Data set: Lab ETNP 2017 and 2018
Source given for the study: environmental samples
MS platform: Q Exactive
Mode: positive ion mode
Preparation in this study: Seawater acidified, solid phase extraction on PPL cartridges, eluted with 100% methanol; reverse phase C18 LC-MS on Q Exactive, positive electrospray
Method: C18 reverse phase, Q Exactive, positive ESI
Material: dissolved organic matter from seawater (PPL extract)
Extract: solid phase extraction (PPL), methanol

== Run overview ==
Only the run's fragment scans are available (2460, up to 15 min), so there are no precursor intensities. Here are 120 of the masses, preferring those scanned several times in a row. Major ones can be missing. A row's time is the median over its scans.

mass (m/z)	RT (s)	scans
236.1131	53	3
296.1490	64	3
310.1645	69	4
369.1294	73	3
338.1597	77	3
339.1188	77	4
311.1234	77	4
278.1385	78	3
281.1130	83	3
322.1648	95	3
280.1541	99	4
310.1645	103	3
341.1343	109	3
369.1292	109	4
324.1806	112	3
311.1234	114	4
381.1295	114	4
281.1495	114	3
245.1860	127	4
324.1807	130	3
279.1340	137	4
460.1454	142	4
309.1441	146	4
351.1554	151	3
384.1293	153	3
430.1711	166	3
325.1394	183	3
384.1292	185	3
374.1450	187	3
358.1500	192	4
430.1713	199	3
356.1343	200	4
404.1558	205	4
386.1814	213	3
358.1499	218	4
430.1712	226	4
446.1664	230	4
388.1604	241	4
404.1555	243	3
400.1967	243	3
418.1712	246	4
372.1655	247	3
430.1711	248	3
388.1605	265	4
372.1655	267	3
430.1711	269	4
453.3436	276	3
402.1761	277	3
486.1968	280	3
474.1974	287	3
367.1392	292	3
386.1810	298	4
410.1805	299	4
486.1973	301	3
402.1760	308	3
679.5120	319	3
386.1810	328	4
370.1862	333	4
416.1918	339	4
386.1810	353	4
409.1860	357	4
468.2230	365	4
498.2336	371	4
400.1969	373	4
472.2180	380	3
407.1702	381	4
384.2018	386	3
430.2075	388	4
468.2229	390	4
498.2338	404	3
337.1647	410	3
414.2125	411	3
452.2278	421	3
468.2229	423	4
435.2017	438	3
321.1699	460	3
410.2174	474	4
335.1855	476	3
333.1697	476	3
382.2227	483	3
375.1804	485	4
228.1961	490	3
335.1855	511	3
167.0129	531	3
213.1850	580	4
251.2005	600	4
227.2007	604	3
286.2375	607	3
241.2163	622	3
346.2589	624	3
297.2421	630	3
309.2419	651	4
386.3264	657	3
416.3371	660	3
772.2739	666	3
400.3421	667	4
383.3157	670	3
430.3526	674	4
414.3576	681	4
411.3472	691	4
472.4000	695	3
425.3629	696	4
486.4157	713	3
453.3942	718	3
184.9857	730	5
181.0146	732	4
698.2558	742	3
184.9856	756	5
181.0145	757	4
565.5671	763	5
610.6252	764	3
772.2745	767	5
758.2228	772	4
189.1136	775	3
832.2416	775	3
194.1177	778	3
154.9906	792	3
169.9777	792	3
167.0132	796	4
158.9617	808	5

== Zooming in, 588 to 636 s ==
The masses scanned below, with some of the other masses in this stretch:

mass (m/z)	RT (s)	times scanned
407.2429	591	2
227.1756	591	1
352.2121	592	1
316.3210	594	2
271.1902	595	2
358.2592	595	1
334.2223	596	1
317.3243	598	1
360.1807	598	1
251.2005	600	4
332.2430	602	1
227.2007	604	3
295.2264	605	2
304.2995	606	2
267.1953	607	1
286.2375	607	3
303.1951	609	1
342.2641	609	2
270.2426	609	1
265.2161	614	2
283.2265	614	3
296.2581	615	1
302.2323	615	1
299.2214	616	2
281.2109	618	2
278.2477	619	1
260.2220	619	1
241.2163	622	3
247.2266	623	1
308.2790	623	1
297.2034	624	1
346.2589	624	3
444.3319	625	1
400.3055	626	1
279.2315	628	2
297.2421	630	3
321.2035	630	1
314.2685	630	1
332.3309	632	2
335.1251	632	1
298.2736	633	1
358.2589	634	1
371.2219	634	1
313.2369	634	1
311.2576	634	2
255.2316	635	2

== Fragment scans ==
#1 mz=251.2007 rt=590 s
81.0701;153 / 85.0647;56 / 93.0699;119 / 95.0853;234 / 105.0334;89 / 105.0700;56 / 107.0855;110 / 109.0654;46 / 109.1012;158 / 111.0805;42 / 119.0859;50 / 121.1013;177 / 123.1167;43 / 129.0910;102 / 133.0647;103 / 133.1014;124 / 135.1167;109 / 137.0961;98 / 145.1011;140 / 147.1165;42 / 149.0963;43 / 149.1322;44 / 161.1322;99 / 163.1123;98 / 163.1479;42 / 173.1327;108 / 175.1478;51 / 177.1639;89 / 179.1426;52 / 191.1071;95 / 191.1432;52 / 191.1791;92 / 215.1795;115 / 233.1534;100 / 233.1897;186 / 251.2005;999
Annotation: The ion is C16H27O2+. (p = 1.00).
Peak formulas, by exact mass:
  81.0701 = C6H9+ loss of C10H18O2
  85.0647 = C5H9O+ loss of C11H18O
  93.0699 = C7H9+ loss of C9H18O2
  95.0853 = C7H11+ loss of C9H16O2
  105.0334 = C7H5O+
  105.0700 = C8H9+ loss of C8H18O2
  107.0855 = C8H11+ loss of C8H16O2
  109.0654 = C7H9O+ loss of C9H18O
  109.1012 = C8H13+ loss of C8H14O2
  111.0805 = C7H11O+ loss of C9H16O
  119.0859 = C9H11+ loss of C7H16O2
  121.1013 = C9H13+ loss of C7H14O2
  123.1167 = C9H15+ loss of C7H12O2
  129.0910 = C7H13O2+ loss of C9H14
  133.0647 = C9H9O+
  133.1014 = C10H13+ loss of C6H14O2
  135.1167 = C10H15+ loss of C6H12O2
  137.0961 = C9H13O+ loss of C7H14O
  147.1165 = C11H15+ loss of C5H12O2
  149.0963 = C10H13O+ loss of C6H14O
  149.1322 = C11H17+ loss of C5H10O2
  161.1322 = C12H17+ loss of C4H10O2
  163.1123 = C11H15O+ loss of C5H12O
  163.1479 = C12H19+ loss of C4H8O2
  173.1327 = C13H17+
  175.1478 = C13H19+ loss of C3H8O2
  177.1639 = C13H21+ loss of C3H6O2
  179.1426 = C12H19O+ loss of C4H8O
  191.1432 = C13H19O+ loss of C3H8O
  191.1791 = C14H23+ loss of C2H4O2
  215.1795 = C16H23+ loss of 2 H2O
  233.1897 = C16H25O+ loss of H2O
  251.2005 = precursor

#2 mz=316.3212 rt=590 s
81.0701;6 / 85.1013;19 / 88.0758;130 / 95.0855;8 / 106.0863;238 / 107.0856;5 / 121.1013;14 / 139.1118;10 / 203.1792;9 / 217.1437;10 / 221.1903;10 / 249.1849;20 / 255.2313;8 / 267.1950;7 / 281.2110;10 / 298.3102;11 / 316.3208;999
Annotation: The ion is C19H42NO2+. (p = 1.00).
Peak formulas, by exact mass:
  85.1013 = C6H13+
  121.1013 = C9H13+
  139.1118 = C9H15O+
  298.3102 = C19H40NO+ loss of H2O
  316.3208 = precursor

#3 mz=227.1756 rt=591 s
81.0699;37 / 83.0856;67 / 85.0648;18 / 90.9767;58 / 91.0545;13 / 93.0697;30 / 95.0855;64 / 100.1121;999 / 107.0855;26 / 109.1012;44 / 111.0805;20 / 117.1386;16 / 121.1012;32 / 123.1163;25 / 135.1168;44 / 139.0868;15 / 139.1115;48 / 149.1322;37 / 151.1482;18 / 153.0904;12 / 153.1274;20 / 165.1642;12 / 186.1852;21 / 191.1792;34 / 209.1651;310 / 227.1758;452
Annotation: The ion is C12H23N2O2+. (p = 1.00).
Peak formulas, by exact mass:
  83.0856 = C6H11+ loss of C6H12N2O2
  95.0855 = C7H11+ loss of C5H12N2O2
  100.1121 = C6H14N+ loss of C6H9NO2
  109.1012 = C8H13+ loss of C4H10N2O2
  135.1168 = C10H15+ loss of C2H8N2O2
  139.1115 = C9H15O+ loss of C3H8N2O
  209.1651 = C12H21N2O+ loss of H2O
  227.1758 = precursor

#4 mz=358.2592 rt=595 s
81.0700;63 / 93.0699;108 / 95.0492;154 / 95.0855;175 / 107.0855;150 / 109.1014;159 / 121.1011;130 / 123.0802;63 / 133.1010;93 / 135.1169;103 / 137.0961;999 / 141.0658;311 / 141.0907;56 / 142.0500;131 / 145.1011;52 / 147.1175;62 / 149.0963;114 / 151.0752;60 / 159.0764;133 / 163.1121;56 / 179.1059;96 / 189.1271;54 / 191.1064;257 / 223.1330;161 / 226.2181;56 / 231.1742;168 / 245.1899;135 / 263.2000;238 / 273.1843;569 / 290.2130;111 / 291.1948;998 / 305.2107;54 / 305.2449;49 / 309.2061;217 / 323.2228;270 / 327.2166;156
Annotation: C19H36NO5+; most likely C19H32O5 as [M+NH4]+. No structure assigned. (p = 0.95).
Peak formulas, by exact mass:
  81.0700 = C6H9+
  93.0699 = C7H9+
  95.0492 = C6H7O+
  95.0855 = C7H11+
  107.0855 = C8H11+
  109.1014 = C8H13+
  121.1011 = C9H13+
  123.0802 = C8H11O+
  133.1010 = C10H13+
  135.1169 = C10H15+
  137.0961 = C9H13O+
  141.0907 = C8H13O2+
  145.1011 = C11H13+
  147.1175 = C11H15+
  149.0963 = C10H13O+
  151.0752 = C9H11O2+
  163.1121 = C11H15O+
  179.1059 = C11H15O2+
  189.1271 = C13H17O+
  191.1064 = C12H15O2+
  231.1742 = C16H23O+
  245.1899 = C17H25O+
  263.2000 = C17H27O2+
  273.1843 = C18H25O2+
  290.2130 = C18H28NO2+
  291.1948 = C18H27O3+
  305.2107 = C19H29O3+ loss of 2 H2O + NH3
  309.2061 = C18H29O4+
  323.2228 = C19H31O4+ loss of H2O + NH3
  327.2166 = C18H31O5+ loss of CH5N

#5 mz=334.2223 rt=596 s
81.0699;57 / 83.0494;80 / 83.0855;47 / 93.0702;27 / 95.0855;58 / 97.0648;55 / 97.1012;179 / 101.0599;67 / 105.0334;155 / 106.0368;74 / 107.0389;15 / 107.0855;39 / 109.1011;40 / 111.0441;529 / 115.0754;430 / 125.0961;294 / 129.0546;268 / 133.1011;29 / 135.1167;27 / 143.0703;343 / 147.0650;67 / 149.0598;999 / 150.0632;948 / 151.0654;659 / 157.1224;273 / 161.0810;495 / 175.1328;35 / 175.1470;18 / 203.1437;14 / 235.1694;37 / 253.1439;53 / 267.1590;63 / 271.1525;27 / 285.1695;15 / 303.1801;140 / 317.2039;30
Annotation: C16H32NO6+; most likely C16H28O6 as [M+NH4]+. No structure assigned. This scan alone may not settle the call. (p = 0.91).
Peak formulas, by exact mass:
  81.0699 = C6H9+
  83.0494 = C5H7O+
  83.0855 = C6H11+
  95.0855 = C7H11+
  97.0648 = C6H9O+
  97.1012 = C7H13+
  101.0599 = C5H9O2+
  105.0334 = C7H5O+
  109.1011 = C8H13+
  111.0441 = C6H7O2+
  115.0754 = C6H11O2+
  125.0961 = C8H13O+
  129.0546 = C6H9O3+
  143.0703 = C7H11O3+ loss of C9H21NO3
  147.0650 = C6H11O4+ loss of C10H21NO2
  149.0598 = C9H9O2+
  157.1224 = C9H17O2+ loss of C7H15NO4
  161.0810 = C7H13O4+ loss of C9H19NO2
  253.1439 = C14H21O4+
  267.1590 = C15H23O4+
  303.1801 = C15H27O6+ loss of CH5N

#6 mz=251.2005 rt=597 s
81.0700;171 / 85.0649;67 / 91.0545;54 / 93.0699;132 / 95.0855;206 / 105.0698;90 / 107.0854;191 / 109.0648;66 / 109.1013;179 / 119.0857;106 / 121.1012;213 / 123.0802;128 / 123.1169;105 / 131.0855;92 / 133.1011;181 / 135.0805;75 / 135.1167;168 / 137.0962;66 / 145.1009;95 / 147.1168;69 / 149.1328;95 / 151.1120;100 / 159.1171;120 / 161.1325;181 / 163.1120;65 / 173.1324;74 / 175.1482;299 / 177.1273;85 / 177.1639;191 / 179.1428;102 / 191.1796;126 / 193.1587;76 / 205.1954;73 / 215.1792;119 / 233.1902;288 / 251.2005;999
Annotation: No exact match. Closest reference: 5-hydroxyculmorin, CC1(C)C(O)CCC2(C)C3C(O)CC2(C)C(O)C31 ([M+H-H2O]+ 237.1849), shifted by +14.0157 (+CH2). (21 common, 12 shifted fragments) That gives C16H27O2+. Reads as one more CH2 (methylated form or homolog). The formula is firmer than the structure.
Peak formulas, by exact mass:
  81.0700 = C6H9+ loss of C10H18O2
  85.0649 = C5H9O+ loss of C11H18O
  93.0699 = C7H9+ loss of C9H18O2
  95.0855 = C7H11+ loss of C9H16O2
  105.0698 = C8H9+ loss of C8H18O2
  107.0854 = C8H11+ loss of C8H16O2
  109.0648 = C7H9O+ loss of C9H18O
  109.1013 = C8H13+ loss of C8H14O2
  119.0857 = C9H11+ loss of C7H16O2
  121.1012 = C9H13+ loss of C7H14O2
  123.0802 = C8H11O+ loss of C8H16O
  123.1169 = C9H15+ loss of C7H12O2
  131.0855 = C10H11+
  133.1011 = C10H13+ loss of C6H14O2
  135.0805 = C9H11O+ loss of C7H16O
  135.1167 = C10H15+ loss of C6H12O2
  137.0962 = C9H13O+ loss of C7H14O
  147.1168 = C11H15+ loss of C5H12O2
  149.1328 = C11H17+ loss of C5H10O2
  151.1120 = C10H15O+ loss of C6H12O
  161.1325 = C12H17+ loss of C4H10O2
  163.1120 = C11H15O+ loss of C5H12O
  173.1324 = C13H17+
  175.1482 = C13H19+ loss of C3H8O2
  177.1273 = C12H17O+ loss of C4H10O
  177.1639 = C13H21+ loss of C3H6O2
  191.1796 = C14H23+ loss of C2H4O2
  193.1587 = C13H21O+ loss of C3H6O
  205.1954 = C15H25+ loss of CH2O2
  215.1792 = C16H23+ loss of 2 H2O
  233.1902 = C16H25O+ loss of H2O
  251.2005 = precursor

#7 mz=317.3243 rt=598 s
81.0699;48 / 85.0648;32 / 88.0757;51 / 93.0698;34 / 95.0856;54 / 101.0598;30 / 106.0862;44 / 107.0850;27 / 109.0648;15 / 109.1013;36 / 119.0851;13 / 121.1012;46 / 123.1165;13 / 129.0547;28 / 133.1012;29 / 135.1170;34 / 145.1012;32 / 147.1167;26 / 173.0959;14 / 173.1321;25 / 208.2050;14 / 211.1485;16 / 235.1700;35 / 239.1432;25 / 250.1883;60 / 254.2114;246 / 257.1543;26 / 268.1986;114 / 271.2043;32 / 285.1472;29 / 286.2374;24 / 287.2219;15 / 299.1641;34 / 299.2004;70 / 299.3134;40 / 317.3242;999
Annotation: Precursor loses H2O to 299.3134. By mass alone: 109.1013 C8H13+, 107.0850 C8H11+, 106.0862 C4H12NO2+, 95.0856 C7H11+, 93.0698 C7H9+, 88.0757 C4H10NO+, 81.0699 C6H9+.

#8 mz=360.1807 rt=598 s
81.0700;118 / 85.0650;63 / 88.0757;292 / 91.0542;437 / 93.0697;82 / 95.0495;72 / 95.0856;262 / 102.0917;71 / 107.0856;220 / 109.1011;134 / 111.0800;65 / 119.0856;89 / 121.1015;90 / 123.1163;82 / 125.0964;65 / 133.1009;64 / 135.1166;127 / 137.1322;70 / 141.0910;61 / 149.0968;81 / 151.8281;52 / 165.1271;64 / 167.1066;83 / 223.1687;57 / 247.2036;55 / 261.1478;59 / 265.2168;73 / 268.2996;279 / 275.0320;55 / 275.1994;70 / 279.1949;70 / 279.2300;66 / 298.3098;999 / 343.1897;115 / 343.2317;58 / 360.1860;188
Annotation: By mass alone: 149.0968 C10H13O+, 137.1322 C10H17+, 135.1166 C10H15+, 133.1009 C10H13+, 125.0964 C8H13O+, 123.1163 C9H15+, 121.1015 C9H13+, 119.0856 C9H11+, 109.1011 C8H13+, 107.0856 C8H11+, 102.0917 C5H12NO+, 95.0856 C7H11+, 95.0495 C6H7O+, 93.0697 C7H9+, 91.0542 C7H7+, 88.0757 C4H10NO+, 85.0650 C5H9O+, 81.0700 C6H9+. Often a marker: 91.0542 (benzyl or tropylium); isomers are possible.

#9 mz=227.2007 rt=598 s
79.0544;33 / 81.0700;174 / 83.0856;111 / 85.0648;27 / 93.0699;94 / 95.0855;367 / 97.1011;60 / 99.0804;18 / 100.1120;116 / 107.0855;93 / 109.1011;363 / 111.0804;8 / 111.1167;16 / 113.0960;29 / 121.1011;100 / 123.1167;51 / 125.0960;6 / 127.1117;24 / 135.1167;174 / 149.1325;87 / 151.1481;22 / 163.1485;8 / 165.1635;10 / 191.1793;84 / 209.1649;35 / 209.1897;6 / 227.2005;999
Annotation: C14H27O2+; most likely C14H26O2 as [M+H]+. No structure assigned. (p = 0.95).
Peak formulas, by exact mass:
  79.0544 = C6H7+
  81.0700 = C6H9+ loss of C8H18O2
  83.0856 = C6H11+ loss of C8H16O2
  85.0648 = C5H9O+ loss of C9H18O
  93.0699 = C7H9+
  95.0855 = C7H11+ loss of C7H16O2
  97.1011 = C7H13+ loss of C7H14O2
  99.0804 = C6H11O+ loss of C8H16O
  107.0855 = C8H11+
  109.1011 = C8H13+ loss of C6H14O2
  111.1167 = C8H15+ loss of C6H12O2
  113.0960 = C7H13O+ loss of C7H14O
  121.1011 = C9H13+
  123.1167 = C9H15+ loss of C5H12O2
  127.1117 = C8H15O+ loss of C6H12O
  149.1325 = C11H17+
  151.1481 = C11H19+ loss of C3H8O2
  191.1793 = C14H23+ loss of 2 H2O
  227.2005 = precursor

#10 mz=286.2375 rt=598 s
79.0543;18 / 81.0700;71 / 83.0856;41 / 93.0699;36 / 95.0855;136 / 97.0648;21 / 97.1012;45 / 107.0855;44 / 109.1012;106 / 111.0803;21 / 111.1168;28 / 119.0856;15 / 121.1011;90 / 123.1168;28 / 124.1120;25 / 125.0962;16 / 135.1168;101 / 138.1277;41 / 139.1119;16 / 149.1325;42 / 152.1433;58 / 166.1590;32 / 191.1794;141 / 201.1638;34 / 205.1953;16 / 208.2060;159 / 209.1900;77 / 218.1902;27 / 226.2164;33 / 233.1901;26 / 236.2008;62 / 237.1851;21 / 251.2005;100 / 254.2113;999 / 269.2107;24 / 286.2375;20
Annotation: The ion is C16H32NO3+. (p = 1.00).
Peak formulas, by exact mass:
  81.0700 = C6H9+
  83.0856 = C6H11+
  95.0855 = C7H11+ loss of C9H21NO3
  97.1012 = C7H13+ loss of C9H19NO3
  107.0855 = C8H11+
  109.1012 = C8H13+ loss of C8H19NO3
  121.1011 = C9H13+
  135.1168 = C10H15+
  138.1277 = C9H16N+ loss of C7H16O3
  149.1325 = C11H17+
  152.1433 = C10H18N+ loss of C6H14O3
  191.1794 = C14H23+
  208.2060 = C14H26N+ loss of C2H6O3
  209.1900 = C14H25O+ loss of C2H7NO2
  236.2008 = C15H26NO+
  251.2005 = C16H27O2+ loss of H2O + NH3
  254.2113 = C15H28NO2+ loss of CH4O
  286.2375 = precursor

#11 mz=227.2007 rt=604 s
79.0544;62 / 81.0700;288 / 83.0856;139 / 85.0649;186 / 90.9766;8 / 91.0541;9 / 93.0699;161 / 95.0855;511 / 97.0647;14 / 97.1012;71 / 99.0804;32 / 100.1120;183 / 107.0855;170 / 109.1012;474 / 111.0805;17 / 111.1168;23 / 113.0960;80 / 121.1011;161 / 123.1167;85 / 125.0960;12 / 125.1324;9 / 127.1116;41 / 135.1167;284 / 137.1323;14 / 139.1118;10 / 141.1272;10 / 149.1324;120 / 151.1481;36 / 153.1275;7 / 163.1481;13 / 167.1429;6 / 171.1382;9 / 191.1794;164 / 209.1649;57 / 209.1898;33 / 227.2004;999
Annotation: C14H27O2+; most likely C14H26O2 as [M+H]+. No structure assigned. (p = 0.95).
Peak formulas, by exact mass:
  79.0544 = C6H7+
  81.0700 = C6H9+ loss of C8H18O2
  83.0856 = C6H11+ loss of C8H16O2
  85.0649 = C5H9O+ loss of C9H18O
  93.0699 = C7H9+
  95.0855 = C7H11+ loss of C7H16O2
  97.1012 = C7H13+ loss of C7H14O2
  99.0804 = C6H11O+ loss of C8H16O
  107.0855 = C8H11+
  109.1012 = C8H13+ loss of C6H14O2
  111.1168 = C8H15+ loss of C6H12O2
  113.0960 = C7H13O+ loss of C7H14O
  121.1011 = C9H13+
  123.1167 = C9H15+ loss of C5H12O2
  127.1116 = C8H15O+ loss of C6H12O
  149.1324 = C11H17+
  151.1481 = C11H19+ loss of C3H8O2
  191.1794 = C14H23+ loss of 2 H2O
  209.1898 = C14H25O+ loss of H2O
  227.2004 = precursor

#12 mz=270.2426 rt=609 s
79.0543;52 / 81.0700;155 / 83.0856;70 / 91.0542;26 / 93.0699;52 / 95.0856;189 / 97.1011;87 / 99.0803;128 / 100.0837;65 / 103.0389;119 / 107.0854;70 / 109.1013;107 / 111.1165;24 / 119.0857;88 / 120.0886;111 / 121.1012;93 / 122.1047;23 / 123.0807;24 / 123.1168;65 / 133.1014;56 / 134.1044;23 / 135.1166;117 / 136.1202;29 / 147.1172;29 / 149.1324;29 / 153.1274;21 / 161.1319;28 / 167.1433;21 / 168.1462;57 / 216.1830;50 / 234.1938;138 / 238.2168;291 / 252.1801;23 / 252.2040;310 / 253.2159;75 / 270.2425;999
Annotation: C16H32NO2+; most likely C16H31NO2 as [M+H]+. No structure assigned. (p = 0.80).
Peak formulas, by exact mass:
  79.0543 = C6H7+
  81.0700 = C6H9+ loss of C10H23NO2
  83.0856 = C6H11+ loss of C10H21NO2
  91.0542 = C7H7+
  93.0699 = C7H9+
  95.0856 = C7H11+ loss of C9H21NO2
  97.1011 = C7H13+ loss of C9H19NO2
  99.0803 = C6H11O+ loss of C10H21NO
  107.0854 = C8H11+
  109.1013 = C8H13+ loss of C8H19NO2
  111.1165 = C8H15+ loss of C8H17NO2
  119.0857 = C9H11+
  121.1012 = C9H13+
  123.0807 = C8H11O+
  123.1168 = C9H15+ loss of C7H17NO2
  133.1014 = C10H13+
  135.1166 = C10H15+
  147.1172 = C11H15+
  153.1274 = C10H17O+ loss of C6H15NO
  167.1433 = C11H19O+ loss of C5H13NO
  238.2168 = C15H28NO+ loss of CH4O
  253.2159 = C16H29O2+ loss of NH3
  270.2425 = precursor
Possible structures for C16H31NO2 [M+H]+ (probability):
  COC(=O)CCCCCCCC=CCCCCCN (in silico): 0.11
  something else: 0.89

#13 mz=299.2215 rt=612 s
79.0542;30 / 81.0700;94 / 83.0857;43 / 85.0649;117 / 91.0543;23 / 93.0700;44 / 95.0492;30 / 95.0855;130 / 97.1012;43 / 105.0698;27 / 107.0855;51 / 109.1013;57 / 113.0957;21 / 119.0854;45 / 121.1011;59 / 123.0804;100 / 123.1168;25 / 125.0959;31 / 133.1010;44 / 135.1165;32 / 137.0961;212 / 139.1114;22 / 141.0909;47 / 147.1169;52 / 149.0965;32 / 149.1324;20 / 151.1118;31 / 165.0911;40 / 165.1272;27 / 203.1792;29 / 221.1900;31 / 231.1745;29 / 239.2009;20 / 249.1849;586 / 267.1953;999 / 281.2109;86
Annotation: The ion is C17H31O4+. (p = 1.00).
Peak formulas, by exact mass:
  81.0700 = C6H9+
  83.0857 = C6H11+
  85.0649 = C5H9O+
  93.0700 = C7H9+
  95.0855 = C7H11+
  97.1012 = C7H13+
  107.0855 = C8H11+ loss of C9H20O4
  109.1013 = C8H13+ loss of C9H18O4
  119.0854 = C9H11+
  121.1011 = C9H13+ loss of C8H18O4
  123.0804 = C8H11O+ loss of C9H20O3
  133.1010 = C10H13+
  137.0961 = C9H13O+ loss of C8H18O3
  141.0909 = C8H13O2+ loss of C9H18O2
  147.1169 = C11H15+
  249.1849 = C16H25O2+
  267.1953 = C16H27O3+ loss of CH4O
  281.2109 = C17H29O3+ loss of H2O

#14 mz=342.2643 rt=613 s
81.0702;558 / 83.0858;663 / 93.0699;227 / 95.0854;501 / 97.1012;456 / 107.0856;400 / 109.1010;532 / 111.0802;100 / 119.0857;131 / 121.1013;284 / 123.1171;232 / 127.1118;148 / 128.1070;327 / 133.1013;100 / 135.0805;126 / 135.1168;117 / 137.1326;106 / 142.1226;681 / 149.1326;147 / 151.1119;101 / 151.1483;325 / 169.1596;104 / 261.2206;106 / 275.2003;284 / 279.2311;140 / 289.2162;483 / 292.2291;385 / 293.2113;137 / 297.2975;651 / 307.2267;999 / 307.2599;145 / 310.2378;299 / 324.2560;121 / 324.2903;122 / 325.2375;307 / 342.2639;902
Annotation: The ion is C19H36NO4+. (p = 0.99).
Peak formulas, by exact mass:
  81.0702 = C6H9+
  83.0858 = C6H11+
  93.0699 = C7H9+
  95.0854 = C7H11+
  97.1012 = C7H13+
  107.0856 = C8H11+
  109.1010 = C8H13+
  111.0802 = C7H11O+
  119.0857 = C9H11+
  121.1013 = C9H13+
  123.1171 = C9H15+
  127.1118 = C8H15O+
  133.1013 = C10H13+
  135.0805 = C9H11O+
  135.1168 = C10H15+
  137.1326 = C10H17+
  149.1326 = C11H17+ loss of C8H19NO4
  151.1119 = C10H15O+ loss of C9H21NO3
  151.1483 = C11H19+ loss of C8H17NO4
  169.1596 = C11H21O+ loss of C8H15NO3
  261.2206 = C18H29O+
  275.2003 = C18H27O2+
  279.2311 = C18H31O2+ loss of CH5NO2
  289.2162 = C19H29O2+ loss of 2 H2O + NH3
  293.2113 = C18H29O3+
  307.2267 = C19H31O3+ loss of H2O + NH3
  310.2378 = C18H32NO3+ loss of CH4O
  325.2375 = C19H33O4+ loss of NH3
  342.2639 = precursor

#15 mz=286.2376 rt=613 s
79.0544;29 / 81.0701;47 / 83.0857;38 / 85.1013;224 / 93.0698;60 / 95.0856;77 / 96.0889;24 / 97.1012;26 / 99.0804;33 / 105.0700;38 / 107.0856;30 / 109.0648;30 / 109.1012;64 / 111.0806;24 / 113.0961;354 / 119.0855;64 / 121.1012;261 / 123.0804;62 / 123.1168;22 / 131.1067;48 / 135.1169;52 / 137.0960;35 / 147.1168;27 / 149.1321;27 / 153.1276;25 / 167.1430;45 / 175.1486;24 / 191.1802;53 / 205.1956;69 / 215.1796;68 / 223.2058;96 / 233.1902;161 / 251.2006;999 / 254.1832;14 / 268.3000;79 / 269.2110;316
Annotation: The ion is C16H32NO3+. (p = 1.00).
Peak formulas, by exact mass:
  81.0701 = C6H9+
  85.1013 = C6H13+
  93.0698 = C7H9+
  95.0856 = C7H11+ loss of C9H21NO3
  109.1012 = C8H13+ loss of C8H19NO3
  113.0961 = C7H13O+ loss of C9H19NO2
  119.0855 = C9H11+
  121.1012 = C9H13+
  123.0804 = C8H11O+
  131.1067 = C7H15O2+ loss of C9H17NO
  135.1169 = C10H15+
  167.1430 = C11H19O+ loss of C5H13NO2
  191.1802 = C14H23+
  205.1956 = C15H25+
  215.1796 = C16H23+
  223.2058 = C15H27O+ loss of CH5NO2
  233.1902 = C16H25O+ loss of 2 H2O + NH3
  251.2006 = C16H27O2+ loss of H2O + NH3
  269.2110 = C16H29O3+ loss of NH3

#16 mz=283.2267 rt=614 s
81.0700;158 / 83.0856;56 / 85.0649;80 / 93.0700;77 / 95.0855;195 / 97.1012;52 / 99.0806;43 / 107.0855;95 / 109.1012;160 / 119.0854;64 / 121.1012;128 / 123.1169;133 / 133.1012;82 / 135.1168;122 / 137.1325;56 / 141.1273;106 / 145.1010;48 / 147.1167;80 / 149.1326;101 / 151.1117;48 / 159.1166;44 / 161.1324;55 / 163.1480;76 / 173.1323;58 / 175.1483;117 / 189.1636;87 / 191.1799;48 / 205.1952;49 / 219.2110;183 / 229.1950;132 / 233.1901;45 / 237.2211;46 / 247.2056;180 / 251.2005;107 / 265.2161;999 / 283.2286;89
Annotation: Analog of FA 18:2;O; mass difference -14.0157, -CH2. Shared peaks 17, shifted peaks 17. Likely C17H30O3, observed as [M+H]+. Probably one CH2 fewer (demethylated form or lower homolog); the site is not known. The scaffold is a hypothesis.
Peak formulas, by exact mass:
  81.0700 = C6H9+
  83.0856 = C6H11+
  85.0649 = C5H9O+ loss of C12H22O2
  93.0700 = C7H9+ loss of C10H22O3
  95.0855 = C7H11+ loss of C10H20O3
  97.1012 = C7H13+ loss of C10H18O3
  99.0806 = C6H11O+ loss of C11H20O2
  107.0855 = C8H11+ loss of C9H20O3
  109.1012 = C8H13+ loss of C9H18O3
  119.0854 = C9H11+
  121.1012 = C9H13+ loss of C8H18O3
  123.1169 = C9H15+ loss of C8H16O3
  133.1012 = C10H13+
  135.1168 = C10H15+ loss of C7H16O3
  137.1325 = C10H17+ loss of C7H14O3
  145.1010 = C11H13+
  147.1167 = C11H15+
  149.1326 = C11H17+ loss of C6H14O3
  151.1117 = C10H15O+ loss of C7H16O2
  163.1480 = C12H19+ loss of C5H12O3
  219.2110 = C16H27+ loss of CH2O2 + H2O
  229.1950 = C17H25+ loss of 3 H2O
  237.2211 = C16H29O+ loss of CH2O2
  247.2056 = C17H27O+ loss of 2 H2O
  265.2161 = C17H29O2+ loss of H2O
  283.2286 = precursor

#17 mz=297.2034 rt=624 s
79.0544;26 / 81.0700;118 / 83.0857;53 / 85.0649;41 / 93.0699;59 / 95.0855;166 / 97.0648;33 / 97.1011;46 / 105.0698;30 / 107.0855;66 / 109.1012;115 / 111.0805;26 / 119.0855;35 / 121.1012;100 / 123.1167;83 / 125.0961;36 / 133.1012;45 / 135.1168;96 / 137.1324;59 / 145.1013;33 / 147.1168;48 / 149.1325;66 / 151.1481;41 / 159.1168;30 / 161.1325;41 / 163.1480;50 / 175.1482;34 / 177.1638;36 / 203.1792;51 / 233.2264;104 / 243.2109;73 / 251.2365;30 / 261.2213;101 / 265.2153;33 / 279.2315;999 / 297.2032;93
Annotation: By mass alone: 95.0855 C7H11+, 93.0699 C7H9+, 83.0857 C6H11+, 81.0700 C6H9+.

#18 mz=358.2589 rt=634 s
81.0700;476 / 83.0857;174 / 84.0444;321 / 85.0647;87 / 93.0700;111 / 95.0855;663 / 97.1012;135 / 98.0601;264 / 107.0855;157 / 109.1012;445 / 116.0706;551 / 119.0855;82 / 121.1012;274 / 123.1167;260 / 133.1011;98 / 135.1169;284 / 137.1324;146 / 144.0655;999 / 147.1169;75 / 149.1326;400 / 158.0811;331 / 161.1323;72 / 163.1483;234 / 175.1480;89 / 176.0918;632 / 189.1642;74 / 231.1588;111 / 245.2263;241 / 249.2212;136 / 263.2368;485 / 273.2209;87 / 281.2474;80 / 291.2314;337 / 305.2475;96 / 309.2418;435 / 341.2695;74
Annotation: Ion formula probably C19H36NO5+. (p = 0.81).
Peak formulas, by exact mass:
  81.0700 = C6H9+
  83.0857 = C6H11+
  84.0444 = C4H6NO+
  85.0647 = C5H9O+
  93.0700 = C7H9+
  95.0855 = C7H11+
  97.1012 = C7H13+
  98.0601 = C5H8NO+
  107.0855 = C8H11+
  109.1012 = C8H13+
  116.0706 = C5H10NO2+
  119.0855 = C9H11+
  121.1012 = C9H13+
  123.1167 = C9H15+
  133.1011 = C10H13+
  135.1169 = C10H15+
  137.1324 = C10H17+
  144.0655 = C6H10NO3+
  147.1169 = C11H15+
  149.1326 = C11H17+
  158.0811 = C7H12NO3+
  161.1323 = C12H17+
  163.1483 = C12H19+ loss of C7H17NO5
  175.1480 = C13H19+
  176.0918 = C7H14NO4+ loss of C12H22O
  189.1642 = C14H21+
  231.1588 = C12H23O4+ loss of C7H13NO
  245.2263 = C18H29+
  249.2212 = C17H29O+ loss of C2H7NO4
  263.2368 = C18H31O+ loss of CH5NO4
  281.2474 = C18H33O2+ loss of CH3NO3

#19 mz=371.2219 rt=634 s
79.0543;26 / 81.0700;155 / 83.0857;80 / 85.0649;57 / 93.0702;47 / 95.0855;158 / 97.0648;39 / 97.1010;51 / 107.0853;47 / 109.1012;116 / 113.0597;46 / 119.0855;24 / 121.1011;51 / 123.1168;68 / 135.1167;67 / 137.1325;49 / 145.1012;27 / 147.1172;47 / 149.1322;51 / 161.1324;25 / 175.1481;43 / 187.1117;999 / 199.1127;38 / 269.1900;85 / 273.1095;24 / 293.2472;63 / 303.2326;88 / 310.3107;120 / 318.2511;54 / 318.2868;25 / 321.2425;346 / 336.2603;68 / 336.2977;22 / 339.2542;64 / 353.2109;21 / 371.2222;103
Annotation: Ion formula probably C23H31O4+. (p = 0.86).
Peak formulas, by exact mass:
  81.0700 = C6H9+
  83.0857 = C6H11+
  85.0649 = C5H9O+
  93.0702 = C7H9+
  95.0855 = C7H11+
  97.1010 = C7H13+
  107.0853 = C8H11+
  109.1012 = C8H13+
  113.0597 = C6H9O2+
  121.1011 = C9H13+
  123.1168 = C9H15+
  135.1167 = C10H15+
  137.1325 = C10H17+
  147.1172 = C11H15+
  149.1322 = C11H17+
  175.1481 = C13H19+ loss of C10H12O4
  187.1117 = C13H15O+ loss of C10H16O3
  269.1900 = C19H25O+ loss of C4H6O3
  371.2222 = precursor

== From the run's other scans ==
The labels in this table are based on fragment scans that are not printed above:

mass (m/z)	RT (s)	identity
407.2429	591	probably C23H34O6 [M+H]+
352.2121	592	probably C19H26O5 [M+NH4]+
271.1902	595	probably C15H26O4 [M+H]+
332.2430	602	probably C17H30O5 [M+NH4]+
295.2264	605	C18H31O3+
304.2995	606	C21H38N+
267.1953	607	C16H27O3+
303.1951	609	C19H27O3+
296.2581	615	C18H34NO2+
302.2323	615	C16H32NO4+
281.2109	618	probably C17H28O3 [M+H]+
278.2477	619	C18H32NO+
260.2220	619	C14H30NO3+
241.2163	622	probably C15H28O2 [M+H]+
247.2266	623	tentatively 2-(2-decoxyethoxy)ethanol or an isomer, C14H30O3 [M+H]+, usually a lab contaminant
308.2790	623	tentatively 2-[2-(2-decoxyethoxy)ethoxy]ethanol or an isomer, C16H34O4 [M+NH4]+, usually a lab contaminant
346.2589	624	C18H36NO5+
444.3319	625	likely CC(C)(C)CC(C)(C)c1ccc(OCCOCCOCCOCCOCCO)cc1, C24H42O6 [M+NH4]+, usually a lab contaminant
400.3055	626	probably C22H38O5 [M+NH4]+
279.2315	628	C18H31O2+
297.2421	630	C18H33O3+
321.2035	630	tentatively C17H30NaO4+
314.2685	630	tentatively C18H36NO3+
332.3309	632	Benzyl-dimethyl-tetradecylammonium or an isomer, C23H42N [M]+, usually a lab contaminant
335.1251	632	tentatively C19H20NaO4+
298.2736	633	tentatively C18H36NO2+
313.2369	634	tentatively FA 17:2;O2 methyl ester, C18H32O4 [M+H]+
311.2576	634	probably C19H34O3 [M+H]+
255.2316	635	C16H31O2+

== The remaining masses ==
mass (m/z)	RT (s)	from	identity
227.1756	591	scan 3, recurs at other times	C12H23N2O2+ (perhaps background, or a peak's tail)
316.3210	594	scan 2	C19H42NO2+
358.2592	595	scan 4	probably C19H32O5 [M+NH4]+
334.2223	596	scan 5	probably C16H28O6 [M+NH4]+
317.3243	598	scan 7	not assigned
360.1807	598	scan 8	not assigned
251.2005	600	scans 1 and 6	C16H27O2+
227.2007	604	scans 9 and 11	probably C14H26O2 [M+H]+
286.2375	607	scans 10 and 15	C16H32NO3+
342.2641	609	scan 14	C19H36NO4+
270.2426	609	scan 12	probably C16H31NO2 [M+H]+
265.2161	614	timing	probably [M+H-H2O]+ of the molecule that gives 283.2265 (C17H30O3)
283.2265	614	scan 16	probably C17H30O3 [M+H]+
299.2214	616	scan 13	C17H31O4+
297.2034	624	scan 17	not assigned
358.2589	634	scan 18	tentatively C19H36NO5+
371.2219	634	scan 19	tentatively C23H31O4+

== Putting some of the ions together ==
- At 614 s, 2 masses probably come from one molecule, C17H30O3: 283.2265 [M+H]+ and 265.2161 [M+H-H2O]+.